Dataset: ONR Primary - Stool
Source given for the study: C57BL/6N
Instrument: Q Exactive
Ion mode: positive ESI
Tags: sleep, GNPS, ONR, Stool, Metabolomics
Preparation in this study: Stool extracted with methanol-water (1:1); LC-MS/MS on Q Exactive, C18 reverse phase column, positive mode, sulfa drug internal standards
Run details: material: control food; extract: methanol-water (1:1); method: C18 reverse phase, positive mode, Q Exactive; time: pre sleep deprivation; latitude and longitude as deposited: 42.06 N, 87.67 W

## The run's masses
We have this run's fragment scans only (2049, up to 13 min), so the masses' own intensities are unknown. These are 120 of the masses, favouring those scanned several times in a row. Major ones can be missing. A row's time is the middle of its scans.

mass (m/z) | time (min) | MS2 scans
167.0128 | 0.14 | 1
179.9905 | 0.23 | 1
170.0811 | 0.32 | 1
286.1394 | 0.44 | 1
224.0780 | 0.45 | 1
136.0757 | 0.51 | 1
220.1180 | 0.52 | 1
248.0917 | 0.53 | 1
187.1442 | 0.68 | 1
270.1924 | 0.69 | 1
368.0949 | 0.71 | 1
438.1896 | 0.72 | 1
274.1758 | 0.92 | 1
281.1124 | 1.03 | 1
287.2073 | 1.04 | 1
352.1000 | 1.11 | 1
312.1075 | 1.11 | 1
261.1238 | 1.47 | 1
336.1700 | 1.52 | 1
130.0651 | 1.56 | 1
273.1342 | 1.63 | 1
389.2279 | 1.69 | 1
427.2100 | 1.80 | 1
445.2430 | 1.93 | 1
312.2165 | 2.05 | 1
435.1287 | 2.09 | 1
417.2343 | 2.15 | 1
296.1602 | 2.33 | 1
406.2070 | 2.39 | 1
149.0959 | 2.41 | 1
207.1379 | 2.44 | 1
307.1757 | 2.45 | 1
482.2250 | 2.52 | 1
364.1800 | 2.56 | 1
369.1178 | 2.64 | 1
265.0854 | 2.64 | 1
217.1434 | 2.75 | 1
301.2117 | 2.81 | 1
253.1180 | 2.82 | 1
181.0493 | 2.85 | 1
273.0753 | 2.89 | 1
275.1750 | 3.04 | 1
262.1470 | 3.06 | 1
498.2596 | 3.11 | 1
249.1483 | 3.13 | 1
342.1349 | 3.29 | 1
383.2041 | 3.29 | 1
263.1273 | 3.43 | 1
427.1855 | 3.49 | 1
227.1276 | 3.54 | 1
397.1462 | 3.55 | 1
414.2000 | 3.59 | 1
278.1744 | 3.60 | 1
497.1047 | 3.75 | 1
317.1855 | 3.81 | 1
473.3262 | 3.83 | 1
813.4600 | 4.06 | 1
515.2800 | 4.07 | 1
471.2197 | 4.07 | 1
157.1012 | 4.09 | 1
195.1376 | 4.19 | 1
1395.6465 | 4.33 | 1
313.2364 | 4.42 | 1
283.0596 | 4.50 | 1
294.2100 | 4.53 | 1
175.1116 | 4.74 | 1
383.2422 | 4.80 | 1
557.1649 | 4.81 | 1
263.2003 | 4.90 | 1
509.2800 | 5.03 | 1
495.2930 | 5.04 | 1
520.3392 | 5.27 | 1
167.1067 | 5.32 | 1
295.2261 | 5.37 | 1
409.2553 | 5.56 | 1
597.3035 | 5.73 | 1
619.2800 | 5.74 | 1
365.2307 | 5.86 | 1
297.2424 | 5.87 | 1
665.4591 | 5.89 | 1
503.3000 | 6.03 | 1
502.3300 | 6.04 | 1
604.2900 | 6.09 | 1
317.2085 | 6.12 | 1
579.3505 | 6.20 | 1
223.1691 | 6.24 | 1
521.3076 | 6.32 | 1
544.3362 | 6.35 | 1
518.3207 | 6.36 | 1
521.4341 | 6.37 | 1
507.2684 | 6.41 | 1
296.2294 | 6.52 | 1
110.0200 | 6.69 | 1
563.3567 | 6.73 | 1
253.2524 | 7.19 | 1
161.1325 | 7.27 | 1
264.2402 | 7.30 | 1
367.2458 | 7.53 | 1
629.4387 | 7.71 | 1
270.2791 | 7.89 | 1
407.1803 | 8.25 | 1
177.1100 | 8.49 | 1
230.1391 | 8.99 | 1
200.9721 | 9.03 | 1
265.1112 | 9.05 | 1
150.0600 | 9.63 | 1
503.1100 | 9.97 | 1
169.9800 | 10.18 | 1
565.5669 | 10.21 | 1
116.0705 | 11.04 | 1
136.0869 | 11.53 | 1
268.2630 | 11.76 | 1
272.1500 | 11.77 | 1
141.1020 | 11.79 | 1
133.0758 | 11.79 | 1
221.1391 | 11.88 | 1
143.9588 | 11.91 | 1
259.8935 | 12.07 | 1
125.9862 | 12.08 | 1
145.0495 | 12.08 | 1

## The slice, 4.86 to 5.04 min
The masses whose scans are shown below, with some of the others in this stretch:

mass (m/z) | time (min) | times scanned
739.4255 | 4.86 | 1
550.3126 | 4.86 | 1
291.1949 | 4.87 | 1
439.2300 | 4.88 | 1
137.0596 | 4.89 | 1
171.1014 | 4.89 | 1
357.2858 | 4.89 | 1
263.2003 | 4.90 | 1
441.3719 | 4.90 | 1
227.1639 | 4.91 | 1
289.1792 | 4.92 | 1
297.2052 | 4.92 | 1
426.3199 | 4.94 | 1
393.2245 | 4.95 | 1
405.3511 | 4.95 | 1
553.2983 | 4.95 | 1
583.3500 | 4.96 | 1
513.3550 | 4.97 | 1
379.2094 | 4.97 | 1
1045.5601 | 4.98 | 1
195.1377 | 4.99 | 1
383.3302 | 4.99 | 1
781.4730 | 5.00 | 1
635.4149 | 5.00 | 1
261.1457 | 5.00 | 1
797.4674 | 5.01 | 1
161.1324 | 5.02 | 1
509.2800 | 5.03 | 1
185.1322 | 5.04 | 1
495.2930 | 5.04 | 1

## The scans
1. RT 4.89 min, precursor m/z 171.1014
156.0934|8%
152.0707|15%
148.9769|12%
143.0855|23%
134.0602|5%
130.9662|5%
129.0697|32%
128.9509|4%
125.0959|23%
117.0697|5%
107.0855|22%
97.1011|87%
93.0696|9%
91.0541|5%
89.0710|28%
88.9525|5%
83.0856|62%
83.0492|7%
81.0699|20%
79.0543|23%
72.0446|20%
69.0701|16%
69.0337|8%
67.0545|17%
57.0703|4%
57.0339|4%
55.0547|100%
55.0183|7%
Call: Composition C9H15O3+; not identified further.
Annotated peaks: m/z 125.0959 C8H13O+ loss of CH2O2; m/z 117.0697 C9H9+ loss of 3 H2O; m/z 107.0855 C8H11+ loss of CH2O2 + H2O; m/z 97.1011 C7H13+ loss of C2H2O3; m/z 93.0696 C7H9+ loss of C2H6O3; m/z 91.0541 C7H7+; m/z 83.0856 C6H11+ loss of C3H4O3; m/z 83.0492 C5H7O+ loss of C4H8O2; m/z 81.0699 C6H9+ loss of C3H6O3; m/z 79.0543 C6H7+ loss of C3H8O3; m/z 69.0701 C5H9+ loss of C4H6O3; m/z 69.0337 C4H5O+ loss of C5H10O2; m/z 67.0545 C5H7+ loss of C4H8O3; m/z 57.0339 C3H5O+ loss of C6H10O2; m/z 55.0547 C4H7+ loss of C5H8O3; m/z 55.0183 C3H3O+ loss of C6H12O2

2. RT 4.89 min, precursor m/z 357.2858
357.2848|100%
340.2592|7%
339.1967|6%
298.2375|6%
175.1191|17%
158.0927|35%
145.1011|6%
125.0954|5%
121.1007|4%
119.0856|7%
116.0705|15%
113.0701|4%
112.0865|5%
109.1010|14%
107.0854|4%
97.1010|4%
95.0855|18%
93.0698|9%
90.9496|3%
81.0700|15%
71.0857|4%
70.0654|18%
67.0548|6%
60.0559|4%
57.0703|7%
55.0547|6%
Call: C18H36N4O3, [M+H]+: Arg-C12:0 or an isomer (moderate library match). CCCCCCCCCCCC(=O)NC(CCCNC(=N)N)C(=O)O Chain isomers are possible.
Annotated peaks: m/z 357.2848 C18H37N4O3+ precursor; m/z 340.2592 C18H34N3O3+ loss of NH3; m/z 298.2375 C17H32NO3+ loss of CH5N3; m/z 175.1191 C6H15N4O2+ loss of C12H22O; m/z 158.0927 C6H12N3O2+ loss of C12H25NO; m/z 121.1007 C9H13+; m/z 116.0705 C5H10NO2+; m/z 113.0701 C5H9N2O+; m/z 112.0865 C5H10N3+; m/z 109.1010 C8H13+; m/z 107.0854 C8H11+; m/z 95.0855 C7H11+; m/z 93.0698 C7H9+; m/z 81.0700 C6H9+; m/z 71.0857 C5H11+; m/z 70.0654 C4H8N+; m/z 67.0548 C5H7+; m/z 57.0703 C4H9+

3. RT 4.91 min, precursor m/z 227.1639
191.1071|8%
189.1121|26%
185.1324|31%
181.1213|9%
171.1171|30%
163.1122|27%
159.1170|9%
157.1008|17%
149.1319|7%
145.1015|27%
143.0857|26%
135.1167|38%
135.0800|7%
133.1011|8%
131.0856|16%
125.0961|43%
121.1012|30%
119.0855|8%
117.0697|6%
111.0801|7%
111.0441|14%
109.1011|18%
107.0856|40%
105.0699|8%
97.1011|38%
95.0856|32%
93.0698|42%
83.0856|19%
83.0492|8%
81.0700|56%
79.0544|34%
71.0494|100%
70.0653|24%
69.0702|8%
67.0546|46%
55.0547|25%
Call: By mass alone: 149.1319 C11H17+, 135.1167 C10H15+, 125.0961 C8H13O+, 121.1012 C9H13+, 111.0441 C6H7O2+, 109.1011 C8H13+, 107.0856 C8H11+, 97.1011 C7H13+, 95.0856 C7H11+, 93.0698 C7H9+, 83.0856 C6H11+, 83.0492 C5H7O+, 81.0700 C6H9+, 79.0544 C6H7+, 71.0494 C4H7O+, 69.0702 C5H9+, 67.0546 C5H7+, 55.0547 C4H7+. Formula: undetermined. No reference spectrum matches.

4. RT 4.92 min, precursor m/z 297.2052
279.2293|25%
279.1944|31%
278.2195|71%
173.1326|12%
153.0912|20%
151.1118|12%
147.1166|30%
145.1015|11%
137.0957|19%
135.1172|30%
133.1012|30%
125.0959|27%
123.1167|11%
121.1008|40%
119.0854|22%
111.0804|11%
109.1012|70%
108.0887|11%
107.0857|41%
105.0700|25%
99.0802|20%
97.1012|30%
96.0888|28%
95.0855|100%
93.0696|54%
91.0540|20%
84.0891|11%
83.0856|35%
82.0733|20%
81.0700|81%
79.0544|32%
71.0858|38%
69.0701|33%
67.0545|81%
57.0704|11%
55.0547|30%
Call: Level 3: related to FA 18:3;O, with +O -CH2 (+1.9793 Da). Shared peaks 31, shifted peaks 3. Ion C17H29O4+, neutral C17H28O4. The formula is firmer than the structure.
Annotated peaks: m/z 279.1944 C17H27O3+ loss of H2O; m/z 153.0912 C9H13O2+ loss of C8H16O2; m/z 151.1118 C10H15O+ loss of C7H14O3; m/z 147.1166 C11H15+ loss of C6H14O4; m/z 145.1015 C11H13+; m/z 137.0957 C9H13O+ loss of C8H16O3; m/z 135.1172 C10H15+ loss of C7H14O4; m/z 133.1012 C10H13+ loss of C7H16O4; m/z 125.0959 C8H13O+ loss of C9H16O3; m/z 123.1167 C9H15+ loss of C8H14O4; m/z 121.1008 C9H13+ loss of C8H16O4; m/z 119.0854 C9H11+ loss of C8H18O4; m/z 111.0804 C7H11O+ loss of C10H18O3; m/z 109.1012 C8H13+ loss of C9H16O4; m/z 107.0857 C8H11+ loss of C9H18O4; m/z 105.0700 C8H9+ loss of C9H20O4; m/z 99.0802 C6H11O+ loss of C11H18O3; m/z 97.1012 C7H13+; m/z 95.0855 C7H11+; m/z 93.0696 C7H9+; m/z 91.0540 C7H7+; m/z 83.0856 C6H11+; m/z 81.0700 C6H9+; m/z 79.0544 C6H7+; m/z 71.0858 C5H11+; m/z 69.0701 C5H9+; m/z 67.0545 C5H7+; m/z 57.0704 C4H9+; m/z 55.0547 C4H7+

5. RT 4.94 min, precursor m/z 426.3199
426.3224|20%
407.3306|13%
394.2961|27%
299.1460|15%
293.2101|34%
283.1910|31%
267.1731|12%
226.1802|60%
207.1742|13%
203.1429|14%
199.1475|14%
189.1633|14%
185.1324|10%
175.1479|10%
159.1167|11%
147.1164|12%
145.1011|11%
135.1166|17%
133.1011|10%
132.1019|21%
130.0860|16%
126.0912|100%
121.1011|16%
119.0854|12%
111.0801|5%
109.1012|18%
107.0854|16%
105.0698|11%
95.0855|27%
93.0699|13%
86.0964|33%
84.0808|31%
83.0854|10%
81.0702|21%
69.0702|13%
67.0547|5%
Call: Tentative composition C24H44NO5+. This scan alone may not settle the call.
Annotated peaks: m/z 426.3224 C24H44NO5+ precursor; m/z 394.2961 C23H40NO4+ loss of CH4O; m/z 293.2101 C18H29O3+ loss of C6H15NO2; m/z 283.1910 C16H27O4+ loss of C8H17NO; m/z 226.1802 C13H24NO2+; m/z 207.1742 C14H23O+; m/z 203.1429 C14H19O+; m/z 199.1475 C15H19+; m/z 189.1633 C14H21+; m/z 185.1324 C14H17+; m/z 175.1479 C13H19+; m/z 159.1167 C12H15+; m/z 147.1164 C11H15+; m/z 145.1011 C11H13+; m/z 135.1166 C10H15+; m/z 133.1011 C10H13+; m/z 121.1011 C9H13+; m/z 119.0854 C9H11+; m/z 111.0801 C7H11O+; m/z 109.1012 C8H13+; m/z 107.0854 C8H11+; m/z 105.0698 C8H9+; m/z 95.0855 C7H11+; m/z 93.0699 C7H9+; m/z 83.0854 C6H11+; m/z 81.0702 C6H9+; m/z 69.0702 C5H9+; m/z 67.0547 C5H7+

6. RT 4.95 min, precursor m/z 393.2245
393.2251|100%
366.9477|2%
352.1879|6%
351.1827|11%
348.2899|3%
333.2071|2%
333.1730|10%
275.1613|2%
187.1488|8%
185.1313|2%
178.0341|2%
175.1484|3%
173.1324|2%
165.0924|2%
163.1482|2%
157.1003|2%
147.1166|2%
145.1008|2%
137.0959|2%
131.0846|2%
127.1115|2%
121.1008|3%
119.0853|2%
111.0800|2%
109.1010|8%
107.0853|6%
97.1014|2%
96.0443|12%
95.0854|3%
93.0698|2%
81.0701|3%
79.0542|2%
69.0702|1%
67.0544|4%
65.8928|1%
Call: Tentative composition C20H34NaO6+. Another ion of the same compound would help confirm this.
Annotated peaks: m/z 393.2251 C20H34NaO6+ precursor; m/z 333.2071 C20H29O4+; m/z 275.1613 C15H24NaO3+ loss of C5H10O3; m/z 187.1488 C14H19+; m/z 175.1484 C13H19+; m/z 173.1324 C13H17+; m/z 163.1482 C12H19+; m/z 157.1003 C12H13+; m/z 147.1166 C11H15+; m/z 145.1008 C11H13+; m/z 137.0959 C9H13O+; m/z 131.0846 C10H11+; m/z 127.1115 C8H15O+; m/z 121.1008 C9H13+; m/z 119.0853 C9H11+; m/z 111.0800 C7H11O+; m/z 109.1010 C8H13+; m/z 107.0853 C8H11+; m/z 97.1014 C7H13+; m/z 95.0854 C7H11+; m/z 93.0698 C7H9+; m/z 81.0701 C6H9+; m/z 79.0542 C6H7+; m/z 69.0702 C5H9+; m/z 67.0544 C5H7+

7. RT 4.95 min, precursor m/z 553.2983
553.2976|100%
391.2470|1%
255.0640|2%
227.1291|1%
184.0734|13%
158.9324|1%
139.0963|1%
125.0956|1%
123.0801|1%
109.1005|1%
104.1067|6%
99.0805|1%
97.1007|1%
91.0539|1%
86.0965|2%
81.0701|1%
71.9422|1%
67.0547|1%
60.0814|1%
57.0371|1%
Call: By mass alone: 123.0801 C8H11O+, 109.1005 C8H13+, 104.1067 C5H14NO+, 99.0805 C6H11O+, 97.1007 C7H13+, 91.0539 C7H7+, 86.0965 C5H12N+, 81.0701 C6H9+, 67.0547 C5H7+, 60.0814 C3H10N+. Often a marker: 104.1067 (choline); isomers are possible. Formula: undetermined. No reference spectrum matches.

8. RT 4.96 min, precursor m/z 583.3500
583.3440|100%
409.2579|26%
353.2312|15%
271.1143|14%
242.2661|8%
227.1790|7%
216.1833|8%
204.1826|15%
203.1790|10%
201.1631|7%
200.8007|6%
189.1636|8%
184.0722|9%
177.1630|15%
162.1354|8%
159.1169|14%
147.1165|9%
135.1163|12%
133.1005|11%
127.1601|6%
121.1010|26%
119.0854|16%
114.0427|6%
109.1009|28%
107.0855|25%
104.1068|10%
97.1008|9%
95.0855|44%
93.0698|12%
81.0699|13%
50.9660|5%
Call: By mass alone: 159.1169 C12H15+, 147.1165 C11H15+, 135.1163 C10H15+, 133.1005 C10H13+, 121.1010 C9H13+, 119.0854 C9H11+, 109.1009 C8H13+, 107.0855 C8H11+, 104.1068 C5H14NO+, 97.1008 C7H13+, 95.0855 C7H11+, 93.0698 C7H9+, 81.0699 C6H9+. Often a marker: 104.1068 (choline); isomers are possible. Formula: undetermined. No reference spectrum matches.

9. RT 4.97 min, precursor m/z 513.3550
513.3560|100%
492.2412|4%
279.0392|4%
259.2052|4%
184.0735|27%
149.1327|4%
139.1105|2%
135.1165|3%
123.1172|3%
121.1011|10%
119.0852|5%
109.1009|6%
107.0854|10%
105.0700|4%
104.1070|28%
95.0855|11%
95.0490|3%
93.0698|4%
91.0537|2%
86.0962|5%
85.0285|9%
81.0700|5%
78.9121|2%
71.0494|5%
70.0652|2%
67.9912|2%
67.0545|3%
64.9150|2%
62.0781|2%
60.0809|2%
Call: By mass alone: 149.1327 C11H17+, 135.1165 C10H15+, 123.1172 C9H15+, 121.1011 C9H13+, 119.0852 C9H11+, 109.1009 C8H13+, 107.0854 C8H11+, 105.0700 C8H9+, 104.1070 C5H14NO+, 95.0855 C7H11+, 95.0490 C6H7O+, 93.0698 C7H9+, 91.0537 C7H7+, 86.0962 C5H12N+, 85.0285 C4H5O2+, 81.0700 C6H9+, 71.0494 C4H7O+, 70.0652 C4H8N+, 67.0545 C5H7+, 60.0809 C3H10N+. Often a marker: 104.1070 (choline), 85.0285 (the acylcarnitine marker); isomers are possible. Formula: undetermined. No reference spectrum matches.

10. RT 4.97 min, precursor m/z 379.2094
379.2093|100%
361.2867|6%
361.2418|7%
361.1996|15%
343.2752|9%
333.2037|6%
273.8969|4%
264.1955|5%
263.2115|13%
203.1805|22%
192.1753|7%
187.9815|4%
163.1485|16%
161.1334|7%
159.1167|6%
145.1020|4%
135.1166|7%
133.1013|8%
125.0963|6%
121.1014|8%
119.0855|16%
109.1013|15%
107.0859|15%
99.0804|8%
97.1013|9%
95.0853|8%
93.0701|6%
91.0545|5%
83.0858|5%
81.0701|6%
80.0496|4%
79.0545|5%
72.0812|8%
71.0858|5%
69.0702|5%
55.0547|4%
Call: Mass differences fit H2O to 361.1996, CH2O2 to 333.2037. By mass alone: 163.1485 C12H19+, 159.1167 C12H15+, 135.1166 C10H15+, 133.1013 C10H13+, 125.0963 C8H13O+, 121.1014 C9H13+, 119.0855 C9H11+, 109.1013 C8H13+, 107.0859 C8H11+, 99.0804 C6H11O+, 97.1013 C7H13+, 95.0853 C7H11+, 93.0701 C7H9+, 91.0545 C7H7+, 83.0858 C6H11+, 81.0701 C6H9+, 80.0496 C5H6N+, 79.0545 C6H7+, 72.0812 C4H10N+, 71.0858 C5H11+, 69.0702 C5H9+, 55.0547 C4H7+. Often a marker: 91.0545 (benzyl or tropylium); isomers are possible. Formula: undetermined. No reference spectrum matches.

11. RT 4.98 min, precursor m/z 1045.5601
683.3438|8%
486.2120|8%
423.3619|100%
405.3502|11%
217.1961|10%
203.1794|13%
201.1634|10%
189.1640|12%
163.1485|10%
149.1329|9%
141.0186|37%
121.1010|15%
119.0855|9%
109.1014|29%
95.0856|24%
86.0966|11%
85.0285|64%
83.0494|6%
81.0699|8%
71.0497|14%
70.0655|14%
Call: By mass alone: 163.1485 C12H19+, 149.1329 C11H17+, 141.0186 C6H5O4+, 121.1010 C9H13+, 119.0855 C9H11+, 109.1014 C8H13+, 95.0856 C7H11+, 86.0966 C5H12N+, 85.0285 C4H5O2+, 83.0494 C5H7O+, 81.0699 C6H9+, 71.0497 C4H7O+, 70.0655 C4H8N+. Formula: undetermined. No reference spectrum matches.

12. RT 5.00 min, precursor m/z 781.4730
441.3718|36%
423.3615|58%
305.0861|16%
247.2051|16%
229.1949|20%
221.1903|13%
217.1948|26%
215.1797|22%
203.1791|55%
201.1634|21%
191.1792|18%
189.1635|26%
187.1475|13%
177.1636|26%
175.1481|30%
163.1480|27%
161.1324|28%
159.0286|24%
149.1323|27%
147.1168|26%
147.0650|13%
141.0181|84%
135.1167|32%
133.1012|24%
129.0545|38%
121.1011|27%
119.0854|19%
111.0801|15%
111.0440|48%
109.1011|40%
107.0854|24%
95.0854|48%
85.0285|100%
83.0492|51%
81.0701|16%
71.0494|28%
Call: Ion C42H69O13+, likely [M+H]+ of C42H68O13; structure open.
Annotated peaks: m/z 441.3718 C30H49O2+; m/z 423.3615 C30H47O+; m/z 305.0861 C12H17O9+; m/z 247.2051 C17H27O+; m/z 229.1949 C17H25+; m/z 221.1903 C15H25O+; m/z 217.1948 C16H25+; m/z 215.1797 C16H23+; m/z 203.1791 C15H23+; m/z 201.1634 C15H21+; m/z 191.1792 C14H23+; m/z 189.1635 C14H21+; m/z 187.1475 C14H19+; m/z 177.1636 C13H21+; m/z 175.1481 C13H19+; m/z 163.1480 C12H19+; m/z 161.1324 C12H17+; m/z 159.0286 C6H7O5+; m/z 149.1323 C11H17+; m/z 147.1168 C11H15+; m/z 147.0650 C6H11O4+; m/z 141.0181 C6H5O4+; m/z 135.1167 C10H15+; m/z 133.1012 C10H13+; m/z 129.0545 C6H9O3+; m/z 121.1011 C9H13+; m/z 119.0854 C9H11+; m/z 111.0801 C7H11O+; m/z 111.0440 C6H7O2+; m/z 109.1011 C8H13+; m/z 107.0854 C8H11+; m/z 95.0854 C7H11+; m/z 85.0285 C4H5O2+; m/z 83.0492 C5H7O+; m/z 81.0701 C6H9+; m/z 71.0494 C4H7O+

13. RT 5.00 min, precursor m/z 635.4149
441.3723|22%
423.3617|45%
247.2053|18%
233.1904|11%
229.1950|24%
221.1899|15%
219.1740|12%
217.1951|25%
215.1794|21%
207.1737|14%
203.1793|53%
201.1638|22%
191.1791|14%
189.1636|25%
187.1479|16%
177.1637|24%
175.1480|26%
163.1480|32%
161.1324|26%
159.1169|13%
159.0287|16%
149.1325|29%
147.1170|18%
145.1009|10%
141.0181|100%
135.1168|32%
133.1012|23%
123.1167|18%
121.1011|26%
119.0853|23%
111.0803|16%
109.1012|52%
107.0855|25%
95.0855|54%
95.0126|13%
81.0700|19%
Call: Ion C36H59O9+, likely [M+H]+ of C36H58O9; structure open.
Chance of each structure for C36H58O9 [M+H]+: soyasapogenol B 3-O-beta-glucuronide, CC1(C)CC(O)C2(C)CCC3(C)C(=CCC4C5(C)CCC(OC6OC(C(=O)O)C(O)C(O)C6O)C(C)(CO)C5CCC43C)C2C1 (17%); not listed (83%)
Annotated peaks: m/z 441.3723 C30H49O2+ loss of C6H10O7; m/z 423.3617 C30H47O+; m/z 247.2053 C17H27O+; m/z 233.1904 C16H25O+; m/z 229.1950 C17H25+; m/z 221.1899 C15H25O+; m/z 219.1740 C15H23O+; m/z 217.1951 C16H25+; m/z 215.1794 C16H23+; m/z 207.1737 C14H23O+; m/z 203.1793 C15H23+; m/z 201.1638 C15H21+; m/z 191.1791 C14H23+; m/z 189.1636 C14H21+; m/z 187.1479 C14H19+; m/z 177.1637 C13H21+; m/z 175.1480 C13H19+; m/z 163.1480 C12H19+; m/z 161.1324 C12H17+; m/z 159.1169 C12H15+; m/z 159.0287 C6H7O5+; m/z 149.1325 C11H17+; m/z 147.1170 C11H15+; m/z 145.1009 C11H13+; m/z 141.0181 C6H5O4+; m/z 135.1168 C10H15+; m/z 133.1012 C10H13+; m/z 123.1167 C9H15+; m/z 121.1011 C9H13+; m/z 119.0853 C9H11+; m/z 111.0803 C7H11O+; m/z 109.1012 C8H13+; m/z 107.0855 C8H11+; m/z 95.0855 C7H11+; m/z 95.0126 C5H3O2+; m/z 81.0700 C6H9+

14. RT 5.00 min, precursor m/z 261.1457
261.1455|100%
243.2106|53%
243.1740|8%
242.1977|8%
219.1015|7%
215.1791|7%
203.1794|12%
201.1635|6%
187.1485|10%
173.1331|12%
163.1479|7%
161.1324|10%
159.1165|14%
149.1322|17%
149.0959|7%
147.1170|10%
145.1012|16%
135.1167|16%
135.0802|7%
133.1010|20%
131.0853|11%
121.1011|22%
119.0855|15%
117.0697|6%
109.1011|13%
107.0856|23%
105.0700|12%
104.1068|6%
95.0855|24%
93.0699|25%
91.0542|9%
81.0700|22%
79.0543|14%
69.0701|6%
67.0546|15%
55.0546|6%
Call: Tentative composition C14H22NaO3+.
Annotated peaks: m/z 261.1455 C14H22NaO3+ precursor; m/z 187.1485 C14H19+; m/z 173.1331 C13H17+; m/z 163.1479 C12H19+ loss of C2H3NaO3; m/z 161.1324 C12H17+ loss of C2H5NaO3; m/z 159.1165 C12H15+; m/z 149.1322 C11H17+ loss of C3H5NaO3; m/z 149.0959 C10H13O+ loss of C4H9NaO2; m/z 147.1170 C11H15+ loss of C3H7NaO3; m/z 145.1012 C11H13+; m/z 135.1167 C10H15+ loss of C4H7NaO3; m/z 135.0802 C9H11O+ loss of C5H11NaO2; m/z 133.1010 C10H13+ loss of C4H9NaO3; m/z 131.0853 C10H11+; m/z 121.1011 C9H13+ loss of C5H9NaO3; m/z 119.0855 C9H11+ loss of C5H11NaO3; m/z 117.0697 C9H9+; m/z 109.1011 C8H13+ loss of C6H9NaO3; m/z 107.0856 C8H11+ loss of C6H11NaO3; m/z 105.0700 C8H9+ loss of C6H13NaO3; m/z 95.0855 C7H11+ loss of C7H11NaO3; m/z 93.0699 C7H9+ loss of C7H13NaO3; m/z 91.0542 C7H7+ loss of C7H15NaO3; m/z 81.0700 C6H9+ loss of C8H13NaO3; m/z 79.0543 C6H7+ loss of C8H15NaO3; m/z 69.0701 C5H9+ loss of C9H13NaO3; m/z 67.0546 C5H7+ loss of C9H15NaO3; m/z 55.0546 C4H7+

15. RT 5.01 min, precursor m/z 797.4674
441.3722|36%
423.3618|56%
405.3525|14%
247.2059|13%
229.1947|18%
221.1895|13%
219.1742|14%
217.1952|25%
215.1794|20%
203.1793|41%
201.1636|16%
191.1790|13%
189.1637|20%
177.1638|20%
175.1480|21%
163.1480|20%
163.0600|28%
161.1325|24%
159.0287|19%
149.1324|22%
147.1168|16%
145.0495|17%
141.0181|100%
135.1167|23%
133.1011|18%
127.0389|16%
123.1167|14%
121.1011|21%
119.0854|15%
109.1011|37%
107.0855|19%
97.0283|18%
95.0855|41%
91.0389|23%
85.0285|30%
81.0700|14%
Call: Tentatively Soyasaponin III, CC1(C)CC(O)C2(C)CCC3(C)C(=CCC4C5(C)CCC(OC6OC(C(=O)O)C(O)C(O)C6OC6OC(CO)C(O)C(O)C6O)C(C)(CO)C5CCC43C)C2C1 or a related isomer (C42H68O14, [M+H]+).
Chance of each structure for C42H68O14 [M+H]+: Soyasaponin III, CC1(C)CC(O)C2(C)CCC3(C)C(=CCC4C5(C)CCC(OC6OC(C(=O)O)C(O)C(O)C6OC6OC(CO)C(O)C(O)C6O)C(C)(CO)C5CCC43C)C2C1 (29%); not listed (71%)
Annotated peaks: m/z 441.3722 C30H49O2+; m/z 423.3618 C30H47O+; m/z 405.3525 C30H45+; m/z 247.2059 C17H27O+; m/z 229.1947 C17H25+; m/z 221.1895 C15H25O+; m/z 219.1742 C15H23O+; m/z 217.1952 C16H25+; m/z 215.1794 C16H23+; m/z 203.1793 C15H23+; m/z 201.1636 C15H21+; m/z 191.1790 C14H23+; m/z 189.1637 C14H21+; m/z 177.1638 C13H21+; m/z 175.1480 C13H19+; m/z 163.1480 C12H19+; m/z 163.0600 C6H11O5+; m/z 161.1325 C12H17+; m/z 159.0287 C6H7O5+; m/z 149.1324 C11H17+; m/z 147.1168 C11H15+; m/z 145.0495 C6H9O4+; m/z 141.0181 C6H5O4+; m/z 135.1167 C10H15+; m/z 133.1011 C10H13+; m/z 127.0389 C6H7O3+; m/z 123.1167 C9H15+; m/z 121.1011 C9H13+; m/z 119.0854 C9H11+; m/z 109.1011 C8H13+; m/z 107.0855 C8H11+; m/z 97.0283 C5H5O2+; m/z 95.0855 C7H11+; m/z 91.0389 C3H7O3+; m/z 85.0285 C4H5O2+; m/z 81.0700 C6H9+

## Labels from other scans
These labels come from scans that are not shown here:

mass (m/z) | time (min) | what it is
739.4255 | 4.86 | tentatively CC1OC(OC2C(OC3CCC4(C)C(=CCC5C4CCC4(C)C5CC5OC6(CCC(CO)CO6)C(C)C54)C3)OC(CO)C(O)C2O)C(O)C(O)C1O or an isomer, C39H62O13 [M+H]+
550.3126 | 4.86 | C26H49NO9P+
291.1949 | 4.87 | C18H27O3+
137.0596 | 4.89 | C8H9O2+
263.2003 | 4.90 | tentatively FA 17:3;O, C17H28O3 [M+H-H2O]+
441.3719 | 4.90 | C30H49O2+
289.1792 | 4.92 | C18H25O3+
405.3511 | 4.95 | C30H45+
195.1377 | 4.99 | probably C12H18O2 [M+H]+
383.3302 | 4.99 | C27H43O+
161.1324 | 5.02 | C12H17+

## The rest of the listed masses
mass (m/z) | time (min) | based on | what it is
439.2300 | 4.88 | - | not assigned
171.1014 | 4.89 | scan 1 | C9H15O3+
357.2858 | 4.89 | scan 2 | tentatively Arg-C12:0 or an isomer, C18H36N4O3 [M+H]+
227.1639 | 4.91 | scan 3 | not assigned
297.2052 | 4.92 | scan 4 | C17H29O4+
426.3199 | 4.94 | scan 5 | tentatively C24H44NO5+
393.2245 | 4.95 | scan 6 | tentatively C20H34NaO6+
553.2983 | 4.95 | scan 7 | not assigned
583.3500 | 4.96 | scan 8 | not assigned
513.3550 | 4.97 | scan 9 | not assigned
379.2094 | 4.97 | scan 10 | not assigned
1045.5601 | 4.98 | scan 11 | not assigned
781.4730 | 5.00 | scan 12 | probably C42H68O13 [M+H]+
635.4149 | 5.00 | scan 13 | probably C36H58O9 [M+H]+
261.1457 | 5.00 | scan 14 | tentatively C14H22NaO3+
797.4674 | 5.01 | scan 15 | tentatively Soyasaponin III or an isomer, C42H68O14 [M+H]+
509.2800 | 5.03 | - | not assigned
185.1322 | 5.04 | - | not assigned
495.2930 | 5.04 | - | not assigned